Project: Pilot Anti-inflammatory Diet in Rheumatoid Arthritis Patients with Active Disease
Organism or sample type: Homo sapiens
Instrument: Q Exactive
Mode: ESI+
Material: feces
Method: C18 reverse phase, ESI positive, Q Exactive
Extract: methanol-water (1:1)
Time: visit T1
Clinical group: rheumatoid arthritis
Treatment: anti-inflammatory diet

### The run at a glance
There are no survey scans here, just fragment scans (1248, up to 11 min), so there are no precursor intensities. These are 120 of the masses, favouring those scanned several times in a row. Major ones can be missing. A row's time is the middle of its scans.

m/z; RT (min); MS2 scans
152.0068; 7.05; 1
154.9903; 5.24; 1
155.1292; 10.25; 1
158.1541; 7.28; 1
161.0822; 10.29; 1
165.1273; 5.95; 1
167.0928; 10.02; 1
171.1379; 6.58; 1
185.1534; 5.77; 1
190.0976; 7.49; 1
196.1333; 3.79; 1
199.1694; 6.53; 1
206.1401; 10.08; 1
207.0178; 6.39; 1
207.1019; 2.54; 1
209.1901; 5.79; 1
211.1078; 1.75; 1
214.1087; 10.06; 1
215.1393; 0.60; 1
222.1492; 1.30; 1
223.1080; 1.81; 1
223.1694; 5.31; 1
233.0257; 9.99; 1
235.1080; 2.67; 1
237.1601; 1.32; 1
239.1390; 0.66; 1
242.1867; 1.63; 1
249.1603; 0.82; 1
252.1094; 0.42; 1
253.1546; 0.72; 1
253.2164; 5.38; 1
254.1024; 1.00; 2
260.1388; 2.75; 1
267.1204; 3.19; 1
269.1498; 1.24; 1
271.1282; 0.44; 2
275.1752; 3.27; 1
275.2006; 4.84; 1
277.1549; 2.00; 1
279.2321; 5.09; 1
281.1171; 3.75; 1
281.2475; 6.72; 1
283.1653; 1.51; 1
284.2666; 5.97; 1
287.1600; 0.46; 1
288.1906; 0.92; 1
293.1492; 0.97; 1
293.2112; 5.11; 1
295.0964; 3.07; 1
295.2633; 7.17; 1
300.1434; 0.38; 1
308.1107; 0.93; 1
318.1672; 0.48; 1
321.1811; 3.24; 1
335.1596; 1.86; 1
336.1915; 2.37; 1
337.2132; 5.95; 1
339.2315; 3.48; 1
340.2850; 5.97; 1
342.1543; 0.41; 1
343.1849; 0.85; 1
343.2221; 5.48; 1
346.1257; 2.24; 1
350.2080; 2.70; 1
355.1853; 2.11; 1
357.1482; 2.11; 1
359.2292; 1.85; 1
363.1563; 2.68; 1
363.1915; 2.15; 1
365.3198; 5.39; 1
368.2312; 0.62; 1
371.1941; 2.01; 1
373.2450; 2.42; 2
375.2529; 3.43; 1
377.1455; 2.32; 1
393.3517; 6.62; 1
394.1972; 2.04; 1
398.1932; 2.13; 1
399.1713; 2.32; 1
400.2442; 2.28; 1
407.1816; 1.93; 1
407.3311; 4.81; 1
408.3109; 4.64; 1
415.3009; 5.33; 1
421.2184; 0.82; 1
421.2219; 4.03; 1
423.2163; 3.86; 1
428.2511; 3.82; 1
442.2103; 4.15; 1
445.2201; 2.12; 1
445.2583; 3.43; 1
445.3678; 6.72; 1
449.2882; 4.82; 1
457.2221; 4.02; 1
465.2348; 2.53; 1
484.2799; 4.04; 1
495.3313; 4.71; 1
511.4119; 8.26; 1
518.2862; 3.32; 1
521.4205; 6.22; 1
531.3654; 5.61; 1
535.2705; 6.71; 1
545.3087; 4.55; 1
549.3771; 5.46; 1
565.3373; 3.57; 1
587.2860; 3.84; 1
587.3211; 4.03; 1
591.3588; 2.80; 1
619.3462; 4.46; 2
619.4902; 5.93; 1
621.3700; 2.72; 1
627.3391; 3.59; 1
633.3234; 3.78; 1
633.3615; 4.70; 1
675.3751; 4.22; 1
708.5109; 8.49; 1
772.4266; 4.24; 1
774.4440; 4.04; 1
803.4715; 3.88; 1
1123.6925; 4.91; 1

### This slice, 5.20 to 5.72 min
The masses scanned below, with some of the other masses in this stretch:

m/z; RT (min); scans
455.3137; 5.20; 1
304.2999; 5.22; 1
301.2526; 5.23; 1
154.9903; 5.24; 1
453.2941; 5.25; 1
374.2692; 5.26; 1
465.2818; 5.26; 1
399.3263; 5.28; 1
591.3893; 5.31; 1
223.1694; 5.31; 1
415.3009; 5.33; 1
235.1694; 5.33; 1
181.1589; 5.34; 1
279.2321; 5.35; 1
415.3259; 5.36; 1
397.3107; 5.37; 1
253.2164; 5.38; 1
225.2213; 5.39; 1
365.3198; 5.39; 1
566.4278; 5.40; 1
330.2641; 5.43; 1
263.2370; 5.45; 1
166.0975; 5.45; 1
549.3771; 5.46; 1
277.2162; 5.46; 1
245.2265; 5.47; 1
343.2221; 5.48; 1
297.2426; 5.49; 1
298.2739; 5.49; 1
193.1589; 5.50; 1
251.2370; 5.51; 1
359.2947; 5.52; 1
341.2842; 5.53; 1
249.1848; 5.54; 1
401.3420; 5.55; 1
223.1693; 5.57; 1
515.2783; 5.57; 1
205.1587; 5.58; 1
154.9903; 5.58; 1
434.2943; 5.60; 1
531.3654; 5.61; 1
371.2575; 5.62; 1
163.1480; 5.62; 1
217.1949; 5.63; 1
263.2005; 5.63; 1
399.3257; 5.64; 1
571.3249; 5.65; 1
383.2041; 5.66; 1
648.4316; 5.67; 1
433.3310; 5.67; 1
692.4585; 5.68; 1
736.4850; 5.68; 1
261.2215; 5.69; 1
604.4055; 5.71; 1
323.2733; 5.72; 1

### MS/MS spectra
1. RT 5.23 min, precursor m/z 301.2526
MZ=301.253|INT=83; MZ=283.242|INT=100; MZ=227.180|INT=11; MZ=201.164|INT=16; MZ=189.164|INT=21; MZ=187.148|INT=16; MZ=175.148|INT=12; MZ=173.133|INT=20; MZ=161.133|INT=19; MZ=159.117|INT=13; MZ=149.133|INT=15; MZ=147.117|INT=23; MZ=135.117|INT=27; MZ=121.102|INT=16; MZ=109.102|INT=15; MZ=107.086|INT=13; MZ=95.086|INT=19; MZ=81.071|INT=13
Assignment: Ion formula C21H33O+; adduct and structure open. Class: Steroids and steroid derivatives.
Fragment ions:
m/z 81.071 C6H9+
m/z 95.086 C7H11+
m/z 107.086 C8H11+
m/z 109.102 C8H13+
m/z 121.102 C9H13+
m/z 135.117 C10H15+
m/z 147.117 C11H15+
m/z 149.133 C11H17+
m/z 159.117 C12H15+
m/z 161.133 C12H17+
m/z 173.133 C13H17+
m/z 175.148 C13H19+
m/z 187.148 C14H19+
m/z 189.164 C14H21+
m/z 201.164 C15H21+
m/z 227.180 C17H23+ (loss of C4H10O)
m/z 283.242 C21H31+ (loss of H2O)
m/z 301.253 C21H33O+ precursor

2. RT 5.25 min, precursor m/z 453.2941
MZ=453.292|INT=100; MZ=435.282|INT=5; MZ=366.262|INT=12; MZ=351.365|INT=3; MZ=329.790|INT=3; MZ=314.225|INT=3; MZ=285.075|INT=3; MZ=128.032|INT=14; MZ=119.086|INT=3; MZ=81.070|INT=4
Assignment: C22H42N2NaO6+; most likely C22H42N2O6 as [M+Na]+. No structure assigned.
Possible structures for C22H42N2O6 [M+Na]+ (probability):
N-3-hydroxy-13-methyl-hexadecanoyl glycyl-serine, CC(C)CCCCCCCCCCCC(O)CC(=O)NCC(=O)NC(CO)C(=O)O: 9%
CCCCCCCCCCCCCCCC(=O)NC(CO)C(=O)NC(CO)C(=O)O (in silico): 4%
none of these: 87%
Fragment ions:
m/z 81.070 C6H9+
m/z 119.086 C9H11+
m/z 128.032 C3H7NNaO3+
m/z 314.225 C21H30O2+•
m/z 366.262 C19H37NNaO4+ (loss of C3H5NO2)
m/z 453.292 C22H42N2NaO6+ precursor

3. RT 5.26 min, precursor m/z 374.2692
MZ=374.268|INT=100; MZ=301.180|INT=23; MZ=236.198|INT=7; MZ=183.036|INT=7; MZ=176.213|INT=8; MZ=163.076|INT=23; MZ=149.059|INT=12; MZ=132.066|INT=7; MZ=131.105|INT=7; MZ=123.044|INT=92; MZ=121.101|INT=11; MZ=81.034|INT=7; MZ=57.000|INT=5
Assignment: Ranked ion formulas (unconfirmed): C23H36NO3+ 0.86. If right, neutral C23H35NO3, [M+H]+. If C23H36NO3+: assigned ions: 301.180 C19H25O3+, 163.076 C10H11O2+, 132.066 C5H10NO3+, 123.044 C7H7O2+, 121.101 C9H13+, 81.034 C5H5O+.

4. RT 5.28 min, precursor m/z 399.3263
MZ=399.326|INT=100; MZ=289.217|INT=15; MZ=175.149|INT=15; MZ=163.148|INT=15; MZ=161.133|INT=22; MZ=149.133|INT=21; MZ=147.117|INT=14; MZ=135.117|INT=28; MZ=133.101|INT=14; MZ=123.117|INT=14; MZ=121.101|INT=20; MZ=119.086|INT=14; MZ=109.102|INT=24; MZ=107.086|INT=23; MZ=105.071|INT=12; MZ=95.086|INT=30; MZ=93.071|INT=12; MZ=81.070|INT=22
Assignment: Precursor ion composition C27H43O2+; no structure assigned.
Fragment ions:
m/z 81.070 C6H9+
m/z 93.071 C7H9+
m/z 95.086 C7H11+
m/z 105.071 C8H9+
m/z 107.086 C8H11+
m/z 109.102 C8H13+
m/z 119.086 C9H11+
m/z 121.101 C9H13+
m/z 123.117 C9H15+
m/z 133.101 C10H13+
m/z 135.117 C10H15+
m/z 147.117 C11H15+
m/z 149.133 C11H17+
m/z 161.133 C12H17+
m/z 163.148 C12H19+
m/z 175.149 C13H19+
m/z 289.217 C19H29O2+
m/z 399.326 C27H43O2+ precursor

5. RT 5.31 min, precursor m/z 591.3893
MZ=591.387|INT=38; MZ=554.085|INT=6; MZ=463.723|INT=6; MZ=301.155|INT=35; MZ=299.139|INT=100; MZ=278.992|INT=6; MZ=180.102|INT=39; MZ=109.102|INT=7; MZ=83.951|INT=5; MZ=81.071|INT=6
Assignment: Small ions: 109.102 C8H13+, 81.071 C6H9+.

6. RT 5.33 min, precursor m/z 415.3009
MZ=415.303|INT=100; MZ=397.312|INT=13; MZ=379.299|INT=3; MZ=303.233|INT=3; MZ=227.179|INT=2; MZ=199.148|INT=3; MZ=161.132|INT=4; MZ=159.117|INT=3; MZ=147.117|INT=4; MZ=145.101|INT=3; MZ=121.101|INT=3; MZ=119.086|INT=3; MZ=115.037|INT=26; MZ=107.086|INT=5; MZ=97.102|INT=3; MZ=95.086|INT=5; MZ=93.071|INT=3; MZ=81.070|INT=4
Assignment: Small ions: 159.117 C12H15+, 147.117 C11H15+, 145.101 C11H13+, 121.101 C9H13+, 119.086 C9H11+, 107.086 C8H11+, 97.102 C7H13+, 95.086 C7H11+, 93.071 C7H9+, 81.070 C6H9+.

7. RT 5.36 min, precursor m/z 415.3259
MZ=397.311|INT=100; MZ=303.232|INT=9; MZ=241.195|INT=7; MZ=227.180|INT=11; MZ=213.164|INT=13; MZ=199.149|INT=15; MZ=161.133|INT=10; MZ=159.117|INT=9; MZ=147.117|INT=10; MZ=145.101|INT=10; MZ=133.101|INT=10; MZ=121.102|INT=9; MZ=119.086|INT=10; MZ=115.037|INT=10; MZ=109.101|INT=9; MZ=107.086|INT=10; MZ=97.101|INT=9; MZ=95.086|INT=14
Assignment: Small ions: 161.133 C12H17+, 159.117 C12H15+, 145.101 C11H13+, 133.101 C10H13+, 121.102 C9H13+, 119.086 C9H11+, 109.101 C8H13+, 107.086 C8H11+, 97.101 C7H13+, 95.086 C7H11+.

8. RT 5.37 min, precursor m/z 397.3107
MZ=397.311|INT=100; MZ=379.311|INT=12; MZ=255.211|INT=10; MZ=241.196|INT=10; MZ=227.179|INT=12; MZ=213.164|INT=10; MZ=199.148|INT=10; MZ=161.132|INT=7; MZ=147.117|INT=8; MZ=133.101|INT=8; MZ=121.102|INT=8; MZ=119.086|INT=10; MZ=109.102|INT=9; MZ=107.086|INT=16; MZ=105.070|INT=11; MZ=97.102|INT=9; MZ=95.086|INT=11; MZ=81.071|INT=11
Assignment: Ion formula C27H41O2+; adduct and structure open. Class: Steroids and steroid derivatives.
Fragment ions:
m/z 81.071 C6H9+
m/z 95.086 C7H11+
m/z 97.102 C7H13+
m/z 105.070 C8H9+
m/z 107.086 C8H11+
m/z 109.102 C8H13+
m/z 119.086 C9H11+
m/z 121.102 C9H13+
m/z 133.101 C10H13+
m/z 147.117 C11H15+
m/z 161.132 C12H17+
m/z 199.148 C15H19+
m/z 213.164 C16H21+
m/z 227.179 C17H23+
m/z 241.196 C18H25+
m/z 255.211 C19H27+
m/z 397.311 C27H41O2+ precursor

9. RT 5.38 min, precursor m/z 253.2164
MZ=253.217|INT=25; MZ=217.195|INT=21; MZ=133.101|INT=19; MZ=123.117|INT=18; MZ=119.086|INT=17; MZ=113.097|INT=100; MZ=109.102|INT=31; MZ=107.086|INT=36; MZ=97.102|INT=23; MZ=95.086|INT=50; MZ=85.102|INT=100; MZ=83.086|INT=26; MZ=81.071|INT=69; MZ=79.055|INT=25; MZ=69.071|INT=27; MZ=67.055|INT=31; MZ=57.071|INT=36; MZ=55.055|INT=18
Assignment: Ion formula C16H29O2+; adduct and structure open. Class: Fatty Acyls.
Fragment ions:
m/z 55.055 C4H7+
m/z 57.071 C4H9+
m/z 67.055 C5H7+
m/z 69.071 C5H9+
m/z 79.055 C6H7+
m/z 81.071 C6H9+
m/z 83.086 C6H11+
m/z 85.102 C6H13+
m/z 95.086 C7H11+
m/z 97.102 C7H13+
m/z 107.086 C8H11+
m/z 109.102 C8H13+
m/z 113.097 C7H13O+
m/z 119.086 C9H11+
m/z 123.117 C9H15+
m/z 133.101 C10H13+
m/z 253.217 C16H29O2+ precursor

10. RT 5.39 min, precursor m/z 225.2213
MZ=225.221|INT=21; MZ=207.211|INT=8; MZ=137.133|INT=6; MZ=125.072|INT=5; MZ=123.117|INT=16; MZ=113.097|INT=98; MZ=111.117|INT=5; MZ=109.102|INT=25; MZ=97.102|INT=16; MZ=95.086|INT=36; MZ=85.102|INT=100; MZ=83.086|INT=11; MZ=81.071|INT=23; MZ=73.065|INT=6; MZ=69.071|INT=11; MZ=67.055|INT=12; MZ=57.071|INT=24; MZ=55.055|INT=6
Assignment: Ion formula C15H29O+; adduct and structure open.
Fragment ions:
m/z 55.055 C4H7+
m/z 57.071 C4H9+
m/z 67.055 C5H7+
m/z 69.071 C5H9+
m/z 73.065 C4H9O+
m/z 81.071 C6H9+
m/z 83.086 C6H11+
m/z 85.102 C6H13+
m/z 95.086 C7H11+
m/z 97.102 C7H13+
m/z 109.102 C8H13+
m/z 111.117 C8H15+
m/z 113.097 C7H13O+
m/z 123.117 C9H15+
m/z 137.133 C10H17+ (loss of C5H12O)
m/z 207.211 C15H27+ (loss of H2O)
m/z 225.221 C15H29O+ precursor

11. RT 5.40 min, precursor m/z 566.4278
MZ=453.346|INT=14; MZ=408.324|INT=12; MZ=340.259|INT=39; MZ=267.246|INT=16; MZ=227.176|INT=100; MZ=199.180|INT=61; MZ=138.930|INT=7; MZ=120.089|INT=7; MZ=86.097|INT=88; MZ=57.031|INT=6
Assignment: C30H56N5O5+; most likely C30H55N5O5 as [M+H]+. No structure assigned. Class: Carboxylic acids and derivatives.
Possible structures for C30H55N5O5 [M+H]+ (probability):
CC(C)CC1NC(=O)C(CC(C)C)NC(=O)C(CC(C)C)NC(=O)C(CC(C)C)NC(=O)C(CC(C)C)NC1=O: 19%
Viscumamide, CCC(C)C1NC(=O)C(CC(C)C)NC(=O)C(C(C)CC)NC(=O)C(CC(C)C)NC(=O)C(CC(C)C)NC1=O: 13%
Clavatustide C, CCC(C)C1NC(=O)C(CC(C)C)NC(=O)C(CC(C)C)NC(=O)C(CC(C)C)NC(=O)C(C(C)CC)NC1=O: 7%
Cyclo-(L-Ile-Leu-Leu-Leu-Leu), CCC(C)C1NC(=O)C(CC(C)C)NC(=O)C(CC(C)C)NC(=O)C(CC(C)C)NC(=O)C(CC(C)C)NC1=O: 7%
none of these: 54%
Fragment ions:
m/z 86.097 C5H12N+
m/z 199.180 C11H23N2O+
m/z 227.176 C12H23N2O2+
m/z 408.324 C23H42N3O3+
m/z 453.346 C24H45N4O4+

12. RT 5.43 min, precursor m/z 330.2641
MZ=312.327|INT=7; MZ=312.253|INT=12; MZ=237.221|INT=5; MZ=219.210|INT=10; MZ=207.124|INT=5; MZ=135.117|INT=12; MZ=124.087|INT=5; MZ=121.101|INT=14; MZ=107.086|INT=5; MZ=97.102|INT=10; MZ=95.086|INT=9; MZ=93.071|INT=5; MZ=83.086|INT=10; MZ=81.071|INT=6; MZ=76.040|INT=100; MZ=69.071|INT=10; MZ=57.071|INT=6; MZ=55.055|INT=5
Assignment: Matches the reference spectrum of 3-hydroxyhexadecanoyl glycine. Formula C18H35NO4, ion [M+H]+, structure CCCCCCCCCCCCCC(O)CC(=O)NCC(=O)O. Chain isomers are possible. Class: Carboxylic acids and derivatives.
Fragment ions:
m/z 55.055 C4H7+
m/z 57.071 C4H9+
m/z 69.071 C5H9+
m/z 76.040 C2H6NO2+
m/z 81.071 C6H9+
m/z 83.086 C6H11+
m/z 93.071 C7H9+
m/z 95.086 C7H11+
m/z 97.102 C7H13+
m/z 107.086 C8H11+
m/z 121.101 C9H13+
m/z 135.117 C10H15+
m/z 237.221 C16H29O+ (loss of C2H7NO3)
m/z 312.253 C18H34NO3+ (loss of H2O)

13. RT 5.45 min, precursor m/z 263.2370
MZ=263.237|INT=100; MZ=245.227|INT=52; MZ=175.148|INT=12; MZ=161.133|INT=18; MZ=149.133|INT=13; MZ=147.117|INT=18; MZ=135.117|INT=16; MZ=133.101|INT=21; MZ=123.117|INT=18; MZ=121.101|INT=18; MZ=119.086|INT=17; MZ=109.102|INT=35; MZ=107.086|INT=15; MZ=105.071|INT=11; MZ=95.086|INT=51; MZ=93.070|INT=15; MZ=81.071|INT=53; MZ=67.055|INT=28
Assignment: Ion formula C18H31O+; adduct and structure open. Class: Fatty Acyls.
Fragment ions:
m/z 67.055 C5H7+
m/z 81.071 C6H9+
m/z 93.070 C7H9+
m/z 95.086 C7H11+
m/z 105.071 C8H9+
m/z 107.086 C8H11+
m/z 109.102 C8H13+
m/z 119.086 C9H11+
m/z 121.101 C9H13+
m/z 123.117 C9H15+
m/z 133.101 C10H13+
m/z 135.117 C10H15+
m/z 147.117 C11H15+
m/z 149.133 C11H17+
m/z 161.133 C12H17+
m/z 175.148 C13H19+ (loss of C5H12O)
m/z 245.227 C18H29+ (loss of H2O)
m/z 263.237 C18H31O+ precursor

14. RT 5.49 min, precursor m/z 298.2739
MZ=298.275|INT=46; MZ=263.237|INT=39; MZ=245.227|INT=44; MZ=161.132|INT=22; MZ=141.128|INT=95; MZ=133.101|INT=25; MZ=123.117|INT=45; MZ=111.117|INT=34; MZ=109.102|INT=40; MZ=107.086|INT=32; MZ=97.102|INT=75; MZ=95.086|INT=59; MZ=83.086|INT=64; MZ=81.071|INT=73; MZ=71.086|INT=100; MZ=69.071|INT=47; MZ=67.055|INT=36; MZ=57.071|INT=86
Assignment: Ion formula C18H36NO2+; adduct and structure open. Class: Fatty Acyls.
Fragment ions:
m/z 57.071 C4H9+
m/z 67.055 C5H7+
m/z 69.071 C5H9+
m/z 71.086 C5H11+
m/z 81.071 C6H9+
m/z 83.086 C6H11+
m/z 95.086 C7H11+
m/z 97.102 C7H13+
m/z 107.086 C8H11+
m/z 109.102 C8H13+
m/z 111.117 C8H15+
m/z 123.117 C9H15+
m/z 133.101 C10H13+
m/z 141.128 C9H17O+
m/z 161.132 C12H17+
m/z 245.227 C18H29+ (loss of 2 H2O + NH3)
m/z 263.237 C18H31O+ (loss of H2O + NH3)
m/z 298.275 C18H36NO2+ precursor

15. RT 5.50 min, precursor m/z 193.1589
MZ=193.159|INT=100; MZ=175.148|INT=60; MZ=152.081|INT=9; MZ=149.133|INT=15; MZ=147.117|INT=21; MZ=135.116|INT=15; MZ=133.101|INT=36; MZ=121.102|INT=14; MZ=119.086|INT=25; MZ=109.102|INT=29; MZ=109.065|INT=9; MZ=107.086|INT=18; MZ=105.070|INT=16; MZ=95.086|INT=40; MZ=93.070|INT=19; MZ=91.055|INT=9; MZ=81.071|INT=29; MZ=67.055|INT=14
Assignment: Ion formula C13H21O+; adduct and structure open.
Fragment ions:
m/z 67.055 C5H7+
m/z 81.071 C6H9+
m/z 91.055 C7H7+
m/z 93.070 C7H9+
m/z 95.086 C7H11+ (loss of C6H10O)
m/z 105.070 C8H9+ (loss of C5H12O)
m/z 107.086 C8H11+ (loss of C5H10O)
m/z 109.065 C7H9O+ (loss of C6H12)
m/z 109.102 C8H13+ (loss of C5H8O)
m/z 119.086 C9H11+ (loss of C4H10O)
m/z 121.102 C9H13+ (loss of C4H8O)
m/z 133.101 C10H13+ (loss of C3H8O)
m/z 135.116 C10H15+ (loss of C3H6O)
m/z 147.117 C11H15+ (loss of C2H6O)
m/z 149.133 C11H17+ (loss of C2H4O)
m/z 175.148 C13H19+ (loss of H2O)
m/z 193.159 C13H21O+ precursor

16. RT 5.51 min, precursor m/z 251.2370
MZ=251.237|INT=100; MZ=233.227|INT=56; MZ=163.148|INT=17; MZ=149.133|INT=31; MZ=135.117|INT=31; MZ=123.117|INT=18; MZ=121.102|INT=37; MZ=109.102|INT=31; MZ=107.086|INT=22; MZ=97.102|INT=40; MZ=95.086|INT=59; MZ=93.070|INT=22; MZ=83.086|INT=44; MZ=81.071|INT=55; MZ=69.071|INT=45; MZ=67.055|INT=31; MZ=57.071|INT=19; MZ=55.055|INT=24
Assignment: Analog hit: FA 18:1 | [M+H-H2O]+ | delta -14.0157 | -CH2. That gives C17H31O+.
Fragment ions:
m/z 55.055 C4H7+
m/z 57.071 C4H9+
m/z 67.055 C5H7+
m/z 69.071 C5H9+
m/z 81.071 C6H9+
m/z 83.086 C6H11+
m/z 93.070 C7H9+
m/z 95.086 C7H11+
m/z 97.102 C7H13+
m/z 107.086 C8H11+
m/z 109.102 C8H13+
m/z 121.102 C9H13+
m/z 123.117 C9H15+
m/z 135.117 C10H15+
m/z 149.133 C11H17+
m/z 163.148 C12H19+ (loss of C5H12O)
m/z 233.227 C17H29+ (loss of H2O)
m/z 251.237 C17H31O+ precursor

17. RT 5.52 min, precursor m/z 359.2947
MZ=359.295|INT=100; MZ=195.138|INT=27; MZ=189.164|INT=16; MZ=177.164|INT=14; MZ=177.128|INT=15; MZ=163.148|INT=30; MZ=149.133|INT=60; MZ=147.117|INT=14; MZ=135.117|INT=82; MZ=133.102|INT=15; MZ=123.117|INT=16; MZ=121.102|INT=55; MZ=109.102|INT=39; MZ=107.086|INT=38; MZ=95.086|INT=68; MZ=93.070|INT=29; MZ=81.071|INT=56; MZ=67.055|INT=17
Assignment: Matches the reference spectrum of Lithocholic acid. Formula C24H40O3, ion [M+H-H2O]+, structure CC(CCC(=O)O)C1CCC2C3CCC4CC(O)CCC4(C)C3CCC12C. Compound class: Steroids and steroid derivatives.
Fragment ions:
m/z 67.055 C5H7+
m/z 81.071 C6H9+
m/z 93.070 C7H9+
m/z 95.086 C7H11+
m/z 107.086 C8H11+
m/z 109.102 C8H13+
m/z 121.102 C9H13+
m/z 123.117 C9H15+
m/z 133.102 C10H13+
m/z 135.117 C10H15+
m/z 147.117 C11H15+
m/z 149.133 C11H17+
m/z 163.148 C12H19+
m/z 177.128 C12H17O+
m/z 177.164 C13H21+
m/z 189.164 C14H21+
m/z 195.138 C12H19O2+
m/z 359.295 C24H39O2+ precursor

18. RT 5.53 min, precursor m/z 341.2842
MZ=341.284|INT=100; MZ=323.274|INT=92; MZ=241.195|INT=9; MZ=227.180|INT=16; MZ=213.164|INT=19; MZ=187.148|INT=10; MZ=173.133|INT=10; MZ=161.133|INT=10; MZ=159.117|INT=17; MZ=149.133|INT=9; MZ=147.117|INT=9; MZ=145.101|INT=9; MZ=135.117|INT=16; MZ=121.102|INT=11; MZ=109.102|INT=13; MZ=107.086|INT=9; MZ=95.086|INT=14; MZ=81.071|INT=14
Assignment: Comes out with scan 17, and the two masses fit one molecule, C24H40O3, as [M+H-H2O]+ there and [M+H-2H2O]+ here. That would make the ion C24H37O+.
Possible structures (probability):
CC(CCC=O)C1CCC2C3CCC4CC(O)CCC4(C)C3=CCC12C as [M+H-H2O]+: 4%
CC(=O)CCCC1CCC2C3CC=C4CC(O)CCC4(C)C3CCC12C as [M+H-H2O]+: 3%
Lithocholic acid, CC(CCC(=O)O)C1CCC2C3CCC4CC(O)CCC4(C)C3CCC12C as [M+H-2H2O]+: 3%
none of these: 90%
Fragment ions:
m/z 81.071 C6H9+
m/z 95.086 C7H11+
m/z 107.086 C8H11+
m/z 109.102 C8H13+
m/z 121.102 C9H13+
m/z 135.117 C10H15+
m/z 145.101 C11H13+
m/z 147.117 C11H15+
m/z 149.133 C11H17+
m/z 159.117 C12H15+
m/z 161.133 C12H17+
m/z 173.133 C13H17+
m/z 187.148 C14H19+
m/z 213.164 C16H21+
m/z 227.180 C17H23+
m/z 323.274 C24H35+ (loss of H2O)
m/z 341.284 C24H37O+ precursor

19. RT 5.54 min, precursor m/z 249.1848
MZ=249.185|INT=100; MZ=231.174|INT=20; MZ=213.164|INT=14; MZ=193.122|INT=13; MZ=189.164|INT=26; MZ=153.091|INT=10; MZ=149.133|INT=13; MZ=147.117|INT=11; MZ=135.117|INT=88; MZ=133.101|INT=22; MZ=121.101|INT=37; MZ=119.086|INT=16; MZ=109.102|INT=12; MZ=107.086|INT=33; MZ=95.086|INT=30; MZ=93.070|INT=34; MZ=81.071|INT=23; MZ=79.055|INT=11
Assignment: Ion formula C16H25O2+; adduct and structure open.
Fragment ions:
m/z 79.055 C6H7+
m/z 81.071 C6H9+
m/z 93.070 C7H9+
m/z 95.086 C7H11+
m/z 107.086 C8H11+
m/z 109.102 C8H13+
m/z 119.086 C9H11+
m/z 121.101 C9H13+
m/z 133.101 C10H13+
m/z 135.117 C10H15+
m/z 147.117 C11H15+
m/z 149.133 C11H17+
m/z 153.091 C9H13O2+ (loss of C7H12)
m/z 189.164 C14H21+ (loss of C2H4O2)
m/z 193.122 C12H17O2+ (loss of C4H8)
m/z 213.164 C16H21+ (loss of 2 H2O)
m/z 231.174 C16H23O+ (loss of H2O)
m/z 249.185 C16H25O2+ precursor

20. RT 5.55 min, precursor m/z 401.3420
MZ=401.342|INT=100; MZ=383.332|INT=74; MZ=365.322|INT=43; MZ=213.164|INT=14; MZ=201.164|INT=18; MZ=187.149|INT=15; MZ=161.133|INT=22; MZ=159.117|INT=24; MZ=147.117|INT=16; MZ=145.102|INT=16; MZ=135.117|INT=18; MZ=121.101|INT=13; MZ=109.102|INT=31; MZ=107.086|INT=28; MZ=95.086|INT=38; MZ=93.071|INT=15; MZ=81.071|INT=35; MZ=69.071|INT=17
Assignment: Ion formula C27H45O2+; adduct and structure open. Class: Steroids and steroid derivatives.
Possible structures (probability):
Calcidiol, C=C1CCC(O)CC1=CC=C1CCCC2(C)C1CCC2C(C)CCCC(C)(C)O as [M+H]+: 26%
CC(C=O)CCCC(C)C1CCC2C3=CCC4CC(O)CCC4(C)C3CCC21C as [M+H]+: 14%
25-epoxycholesterol, CC(CCC1OC1(C)C)C1CCC2C3CC=C4CC(O)CCC4(C)C3CCC12C as [M+H]+: 13%
cholest-5-ene-3beta,7alpha,26-triol, CC(CO)CCCC(C)C1CCC2C3C(O)C=C4CC(O)CCC4(C)C3CCC12C as [M+H-H2O]+: 10%
cholesta-5,7-dien-3beta,25-diol, CC(CCCC(C)(C)O)C1CCC2C3=CC=C4CC(O)CCC4(C)C3CCC21C as [M+H]+: 7%
none of these: 30%
Fragment ions:
m/z 69.071 C5H9+
m/z 81.071 C6H9+
m/z 93.071 C7H9+
m/z 95.086 C7H11+
m/z 107.086 C8H11+
m/z 109.102 C8H13+
m/z 121.101 C9H13+
m/z 135.117 C10H15+
m/z 145.102 C11H13+
m/z 147.117 C11H15+
m/z 159.117 C12H15+
m/z 161.133 C12H17+
m/z 187.149 C14H19+
m/z 201.164 C15H21+
m/z 213.164 C16H21+
m/z 365.322 C27H41+ (loss of 2 H2O)
m/z 383.332 C27H43O+ (loss of H2O)
m/z 401.342 C27H45O2+ precursor

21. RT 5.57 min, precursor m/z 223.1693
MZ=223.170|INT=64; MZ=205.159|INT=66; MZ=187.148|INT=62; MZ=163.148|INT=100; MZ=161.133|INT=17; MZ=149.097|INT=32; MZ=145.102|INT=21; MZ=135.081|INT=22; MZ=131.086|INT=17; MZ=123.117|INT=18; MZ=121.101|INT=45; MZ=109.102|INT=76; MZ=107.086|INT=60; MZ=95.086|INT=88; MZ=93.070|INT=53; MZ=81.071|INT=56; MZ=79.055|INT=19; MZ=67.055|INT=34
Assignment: Ion formula C14H23O2+; adduct and structure open.
Fragment ions:
m/z 67.055 C5H7+
m/z 79.055 C6H7+
m/z 81.071 C6H9+
m/z 93.070 C7H9+
m/z 95.086 C7H11+
m/z 107.086 C8H11+
m/z 109.102 C8H13+
m/z 121.101 C9H13+
m/z 123.117 C9H15+
m/z 135.081 C9H11O+ (loss of C5H12O)
m/z 145.102 C11H13+
m/z 149.097 C10H13O+ (loss of C4H10O)
m/z 161.133 C12H17+ (loss of C2H6O2)
m/z 163.148 C12H19+ (loss of C2H4O2)
m/z 187.148 C14H19+ (loss of 2 H2O)
m/z 205.159 C14H21O+ (loss of H2O)
m/z 223.170 C14H23O2+ precursor

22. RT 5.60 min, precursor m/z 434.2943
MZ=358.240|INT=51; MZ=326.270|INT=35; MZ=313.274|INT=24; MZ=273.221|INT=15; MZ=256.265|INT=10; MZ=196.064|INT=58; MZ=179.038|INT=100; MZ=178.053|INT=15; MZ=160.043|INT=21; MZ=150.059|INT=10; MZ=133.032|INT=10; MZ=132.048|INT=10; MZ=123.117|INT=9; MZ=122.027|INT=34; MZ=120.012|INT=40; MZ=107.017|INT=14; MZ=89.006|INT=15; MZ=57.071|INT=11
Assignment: C22H44NO5S+; most likely C22H43NO5S as [M+H]+. No structure assigned. Class: Carboxylic acids and derivatives.
Possible structures for C22H43NO5S [M+H]+ (probability):
CCCCCCCCCCCCCCCC(=O)NC(CSCC(O)CO)C(=O)O: 50%
CCCCCCCCCCCCCCCC(=O)NC(CSC(CO)CO)C(=O)O: 9%
none of these: 41%
Fragment ions:
m/z 57.071 C4H9+
m/z 89.006 C3H5OS+
m/z 107.017 C3H7O2S+
m/z 120.012 C3H6NO2S+
m/z 122.027 C3H8NO2S+
m/z 123.117 C9H15+
m/z 132.048 C5H10NOS+
m/z 133.032 C5H9O2S+
m/z 150.059 C5H12NO2S+
m/z 160.043 C6H10NO2S+
m/z 178.053 C6H12NO3S+
m/z 179.038 C6H11O4S+
m/z 196.064 C6H14NO4S+
m/z 256.265 C16H34NO+
m/z 273.221 C19H29O+
m/z 313.274 C19H37O3+
m/z 326.270 C19H36NO3+

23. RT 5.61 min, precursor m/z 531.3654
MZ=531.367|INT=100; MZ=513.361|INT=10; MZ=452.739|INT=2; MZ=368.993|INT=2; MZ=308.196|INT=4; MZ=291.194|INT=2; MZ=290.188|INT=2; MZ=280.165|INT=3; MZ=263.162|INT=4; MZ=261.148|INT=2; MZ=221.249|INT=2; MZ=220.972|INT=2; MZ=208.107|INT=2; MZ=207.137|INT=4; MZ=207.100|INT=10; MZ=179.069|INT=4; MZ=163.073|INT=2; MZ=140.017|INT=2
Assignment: Best ion formula, uncertain: C30H52NaO6+.

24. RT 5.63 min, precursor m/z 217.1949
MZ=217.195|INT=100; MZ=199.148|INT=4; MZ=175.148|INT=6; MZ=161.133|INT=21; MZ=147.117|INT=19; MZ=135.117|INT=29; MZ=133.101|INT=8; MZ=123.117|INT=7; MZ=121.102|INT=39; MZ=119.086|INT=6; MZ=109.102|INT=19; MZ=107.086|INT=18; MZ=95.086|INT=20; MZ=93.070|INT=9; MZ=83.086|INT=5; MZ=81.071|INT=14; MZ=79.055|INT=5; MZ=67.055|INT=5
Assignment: Ion formula C16H25+; adduct and structure open.
Fragment ions:
m/z 67.055 C5H7+
m/z 79.055 C6H7+
m/z 81.071 C6H9+
m/z 83.086 C6H11+
m/z 93.070 C7H9+
m/z 95.086 C7H11+
m/z 107.086 C8H11+
m/z 109.102 C8H13+
m/z 119.086 C9H11+ (loss of C7H14)
m/z 121.102 C9H13+ (loss of C7H12)
m/z 123.117 C9H15+ (loss of C7H10)
m/z 133.101 C10H13+ (loss of C6H12)
m/z 135.117 C10H15+ (loss of C6H10)
m/z 147.117 C11H15+ (loss of C5H10)
m/z 161.133 C12H17+ (loss of C4H8)
m/z 175.148 C13H19+ (loss of C3H6)
m/z 217.195 C16H25+ precursor

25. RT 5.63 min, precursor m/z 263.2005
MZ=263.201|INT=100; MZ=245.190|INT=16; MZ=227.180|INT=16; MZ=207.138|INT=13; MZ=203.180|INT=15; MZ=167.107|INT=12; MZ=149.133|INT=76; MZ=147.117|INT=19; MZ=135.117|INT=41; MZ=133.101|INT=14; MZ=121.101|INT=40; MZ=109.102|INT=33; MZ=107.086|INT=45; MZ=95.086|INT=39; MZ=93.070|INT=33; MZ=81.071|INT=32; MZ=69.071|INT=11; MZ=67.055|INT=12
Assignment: Ion formula C17H27O2+; adduct and structure open.
Fragment ions:
m/z 67.055 C5H7+
m/z 69.071 C5H9+
m/z 81.071 C6H9+
m/z 93.070 C7H9+
m/z 95.086 C7H11+
m/z 107.086 C8H11+
m/z 109.102 C8H13+
m/z 121.101 C9H13+
m/z 133.101 C10H13+
m/z 135.117 C10H15+
m/z 147.117 C11H15+
m/z 149.133 C11H17+
m/z 167.107 C10H15O2+ (loss of C7H12)
m/z 203.180 C15H23+ (loss of C2H4O2)
m/z 207.138 C13H19O2+ (loss of C4H8)
m/z 227.180 C17H23+ (loss of 2 H2O)
m/z 245.190 C17H25O+ (loss of H2O)
m/z 263.201 C17H27O2+ precursor

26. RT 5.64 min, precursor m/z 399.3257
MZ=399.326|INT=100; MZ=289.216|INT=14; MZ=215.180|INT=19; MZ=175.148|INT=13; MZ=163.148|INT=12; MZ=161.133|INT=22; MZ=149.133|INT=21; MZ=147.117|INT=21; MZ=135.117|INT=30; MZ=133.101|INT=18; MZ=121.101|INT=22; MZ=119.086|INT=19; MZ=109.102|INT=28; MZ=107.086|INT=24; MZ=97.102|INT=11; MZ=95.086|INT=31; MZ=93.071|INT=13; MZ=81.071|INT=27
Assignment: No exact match. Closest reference: ChenoDeoxyCholic acid, CC(CCC(=O)O)C1CCC2C3C(O)CC4CC(O)CCC4(C)C3CCC12C ([M+H-2H2O]+ 357.2788), shifted by +42.0470 (+C3H6). That gives C27H43O2+.
Fragment ions:
m/z 81.071 C6H9+
m/z 93.071 C7H9+
m/z 95.086 C7H11+
m/z 97.102 C7H13+
m/z 107.086 C8H11+
m/z 109.102 C8H13+
m/z 119.086 C9H11+
m/z 121.101 C9H13+
m/z 133.101 C10H13+
m/z 135.117 C10H15+
m/z 147.117 C11H15+
m/z 149.133 C11H17+
m/z 161.133 C12H17+
m/z 163.148 C12H19+
m/z 175.148 C13H19+
m/z 215.180 C16H23+
m/z 399.326 C27H43O2+ precursor

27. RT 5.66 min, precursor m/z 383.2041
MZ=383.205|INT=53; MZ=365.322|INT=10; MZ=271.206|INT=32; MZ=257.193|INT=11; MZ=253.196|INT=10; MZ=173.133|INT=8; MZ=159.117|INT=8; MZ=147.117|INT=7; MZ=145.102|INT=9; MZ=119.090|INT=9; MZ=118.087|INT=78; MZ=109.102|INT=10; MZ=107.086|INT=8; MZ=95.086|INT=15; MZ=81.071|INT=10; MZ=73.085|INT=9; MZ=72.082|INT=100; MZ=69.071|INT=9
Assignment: Small ions: 173.133 C13H17+, 159.117 C12H15+, 147.117 C11H15+, 145.102 C11H13+, 118.087 C5H12NO2+, 109.102 C8H13+, 107.086 C8H11+, 95.086 C7H11+, 72.082 C4H10N+.

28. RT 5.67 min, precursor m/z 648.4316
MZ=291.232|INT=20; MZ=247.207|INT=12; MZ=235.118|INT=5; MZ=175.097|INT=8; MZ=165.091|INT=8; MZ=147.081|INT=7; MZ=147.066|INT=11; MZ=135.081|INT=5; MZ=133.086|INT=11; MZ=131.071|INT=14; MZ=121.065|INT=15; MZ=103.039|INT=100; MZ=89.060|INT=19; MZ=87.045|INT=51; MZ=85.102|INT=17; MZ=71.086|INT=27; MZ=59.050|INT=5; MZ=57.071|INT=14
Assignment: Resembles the [M+NH4]+ spectrum of Nonoxynol-9 (CCCCCCCCCc1ccc(OCCOCCOCCOCCOCCOCCOCCOCCOCCO)cc1, m/z 634.4525); the precursor differs by +O -H2. Likely C33H58O11, observed as [M+NH4]+. Likely change: CH2 oxidized to a carbonyl. The link is tentative.
Fragment ions:
m/z 57.071 C4H9+
m/z 71.086 C5H11+
m/z 85.102 C6H13+
m/z 87.045 C4H7O2+
m/z 89.060 C4H9O2+
m/z 103.039 C4H7O3+
m/z 121.065 C8H9O+
m/z 131.071 C6H11O3+
m/z 133.086 C6H13O3+
m/z 135.081 C9H11O+
m/z 147.066 C6H11O4+
m/z 147.081 C10H11O+
m/z 165.091 C10H13O2+
m/z 175.097 C8H15O4+
m/z 235.118 C10H19O6+
m/z 247.207 C17H27O+
m/z 291.232 C19H31O2+

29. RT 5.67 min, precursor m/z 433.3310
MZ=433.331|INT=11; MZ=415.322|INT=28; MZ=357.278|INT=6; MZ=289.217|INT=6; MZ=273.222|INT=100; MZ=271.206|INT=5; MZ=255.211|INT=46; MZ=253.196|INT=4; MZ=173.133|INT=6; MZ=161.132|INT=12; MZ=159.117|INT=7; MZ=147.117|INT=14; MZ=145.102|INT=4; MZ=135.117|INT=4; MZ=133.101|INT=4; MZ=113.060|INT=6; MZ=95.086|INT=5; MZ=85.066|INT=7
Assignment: Ion formula C27H45O4+; adduct and structure open.
Fragment ions:
m/z 85.066 C5H9O+
m/z 95.086 C7H11+
m/z 113.060 C6H9O2+
m/z 145.102 C11H13+
m/z 147.117 C11H15+
m/z 159.117 C12H15+
m/z 161.132 C12H17+
m/z 173.133 C13H17+
m/z 255.211 C19H27+
m/z 271.206 C19H27O+
m/z 273.222 C19H29O+
m/z 289.217 C19H29O2+
m/z 415.322 C27H43O3+ (loss of H2O)
m/z 433.331 C27H45O4+ precursor

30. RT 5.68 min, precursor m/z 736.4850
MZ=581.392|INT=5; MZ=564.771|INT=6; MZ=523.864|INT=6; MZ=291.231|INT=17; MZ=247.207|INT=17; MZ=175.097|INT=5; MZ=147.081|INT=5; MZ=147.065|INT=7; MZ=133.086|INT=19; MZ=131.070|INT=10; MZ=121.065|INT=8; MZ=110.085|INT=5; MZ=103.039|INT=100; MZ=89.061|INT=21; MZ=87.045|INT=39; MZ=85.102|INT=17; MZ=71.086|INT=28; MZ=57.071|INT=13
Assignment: C37H70NO13+; most likely C37H66O13 as [M+NH4]+. No structure assigned. Class: Phenol ethers.
Possible structures for C37H66O13 [M+NH4]+ (probability):
CCCCCCCCCc1ccc(OCCOCCOCCOCCOCCOCCOCCOCCOCCOCCOCC(=O)O)cc1: 45%
CCC(C)CCC(CC)c1ccc(OCCOCCOCCOCCOCCOCCOCCOCCOCCOCCOCC(=O)O)cc1: 7%
none of these: 48%
Fragment ions:
m/z 57.071 C4H9+
m/z 71.086 C5H11+
m/z 85.102 C6H13+
m/z 87.045 C4H7O2+
m/z 89.061 C4H9O2+
m/z 103.039 C4H7O3+
m/z 121.065 C8H9O+
m/z 131.070 C6H11O3+
m/z 133.086 C6H13O3+
m/z 147.065 C6H11O4+
m/z 147.081 C10H11O+
m/z 175.097 C8H15O4+
m/z 247.207 C17H27O+
m/z 581.392 C29H57O11+

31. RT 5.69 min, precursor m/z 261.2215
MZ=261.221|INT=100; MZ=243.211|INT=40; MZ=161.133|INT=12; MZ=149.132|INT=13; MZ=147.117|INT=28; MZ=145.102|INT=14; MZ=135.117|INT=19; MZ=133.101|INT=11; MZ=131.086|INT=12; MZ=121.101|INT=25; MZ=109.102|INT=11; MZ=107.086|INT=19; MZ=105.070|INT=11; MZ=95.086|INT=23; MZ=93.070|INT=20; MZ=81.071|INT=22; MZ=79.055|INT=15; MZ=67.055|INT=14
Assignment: Ion formula C18H29O+; adduct and structure open.
Fragment ions:
m/z 67.055 C5H7+
m/z 79.055 C6H7+
m/z 81.071 C6H9+
m/z 93.070 C7H9+
m/z 95.086 C7H11+
m/z 105.070 C8H9+
m/z 107.086 C8H11+
m/z 109.102 C8H13+
m/z 121.101 C9H13+
m/z 131.086 C10H11+
m/z 133.101 C10H13+
m/z 135.117 C10H15+
m/z 145.102 C11H13+
m/z 147.117 C11H15+
m/z 149.132 C11H17+
m/z 161.133 C12H17+
m/z 243.211 C18H27+ (loss of H2O)
m/z 261.221 C18H29O+ precursor

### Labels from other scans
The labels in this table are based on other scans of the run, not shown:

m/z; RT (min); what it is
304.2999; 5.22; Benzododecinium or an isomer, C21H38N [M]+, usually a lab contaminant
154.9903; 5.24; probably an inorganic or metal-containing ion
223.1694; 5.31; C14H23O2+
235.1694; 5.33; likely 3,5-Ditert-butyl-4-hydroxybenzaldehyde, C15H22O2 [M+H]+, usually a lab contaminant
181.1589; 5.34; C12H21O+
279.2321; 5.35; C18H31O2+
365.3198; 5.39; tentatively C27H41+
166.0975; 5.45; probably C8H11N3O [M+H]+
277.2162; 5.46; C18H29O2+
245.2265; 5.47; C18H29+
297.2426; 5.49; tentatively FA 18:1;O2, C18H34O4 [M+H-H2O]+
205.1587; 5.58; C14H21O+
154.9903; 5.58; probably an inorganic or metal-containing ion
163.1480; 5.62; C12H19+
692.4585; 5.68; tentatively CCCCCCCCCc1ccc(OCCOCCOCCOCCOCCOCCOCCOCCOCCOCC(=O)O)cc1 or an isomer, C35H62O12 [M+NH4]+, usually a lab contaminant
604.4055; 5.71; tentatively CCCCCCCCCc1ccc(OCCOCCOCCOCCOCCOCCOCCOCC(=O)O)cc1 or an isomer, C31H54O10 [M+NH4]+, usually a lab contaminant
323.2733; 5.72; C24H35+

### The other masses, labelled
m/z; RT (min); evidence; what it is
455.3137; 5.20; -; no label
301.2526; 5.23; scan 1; C21H33O+
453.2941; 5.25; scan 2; probably C22H42N2O6 [M+Na]+
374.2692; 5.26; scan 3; no label
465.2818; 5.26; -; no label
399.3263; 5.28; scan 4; C27H43O2+
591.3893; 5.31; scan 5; no label
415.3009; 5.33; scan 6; no label
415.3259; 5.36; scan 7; no label
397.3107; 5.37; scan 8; C27H41O2+
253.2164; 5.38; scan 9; C16H29O2+
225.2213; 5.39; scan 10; C15H29O+
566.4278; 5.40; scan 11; probably C30H55N5O5 [M+H]+
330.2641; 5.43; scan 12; putatively 3-hydroxyhexadecanoyl glycine or an isomer, C18H35NO4 [M+H]+
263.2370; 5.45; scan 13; C18H31O+
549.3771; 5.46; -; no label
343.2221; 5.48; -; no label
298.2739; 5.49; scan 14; C18H36NO2+
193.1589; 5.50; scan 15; C13H21O+
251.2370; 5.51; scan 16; C17H31O+
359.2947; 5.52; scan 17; putatively Lithocholic acid, C24H40O3 [M+H-H2O]+
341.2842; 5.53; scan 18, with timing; probably [M+H-2H2O]+ of the molecule that gives 359.2947 (putatively Lithocholic acid)
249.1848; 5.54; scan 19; C16H25O2+
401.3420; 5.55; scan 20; C27H45O2+
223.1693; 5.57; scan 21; C14H23O2+
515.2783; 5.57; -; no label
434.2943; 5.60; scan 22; probably C22H43NO5S [M+H]+
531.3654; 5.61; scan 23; tentatively C30H52NaO6+
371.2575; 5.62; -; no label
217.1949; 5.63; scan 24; C16H25+
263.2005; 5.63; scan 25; C17H27O2+
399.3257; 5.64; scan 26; C27H43O2+
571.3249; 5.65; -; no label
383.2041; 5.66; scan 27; no label
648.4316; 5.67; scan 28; probably C33H58O11 [M+NH4]+
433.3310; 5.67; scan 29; C27H45O4+
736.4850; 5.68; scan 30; probably C37H66O13 [M+NH4]+
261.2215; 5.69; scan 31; C18H29O+

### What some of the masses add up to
- At 5.52 min, 2 masses probably come from one molecule, putatively Lithocholic acid (C24H40O3): 359.2947 [M+H-H2O]+ and 341.2842 [M+H-2H2O]+.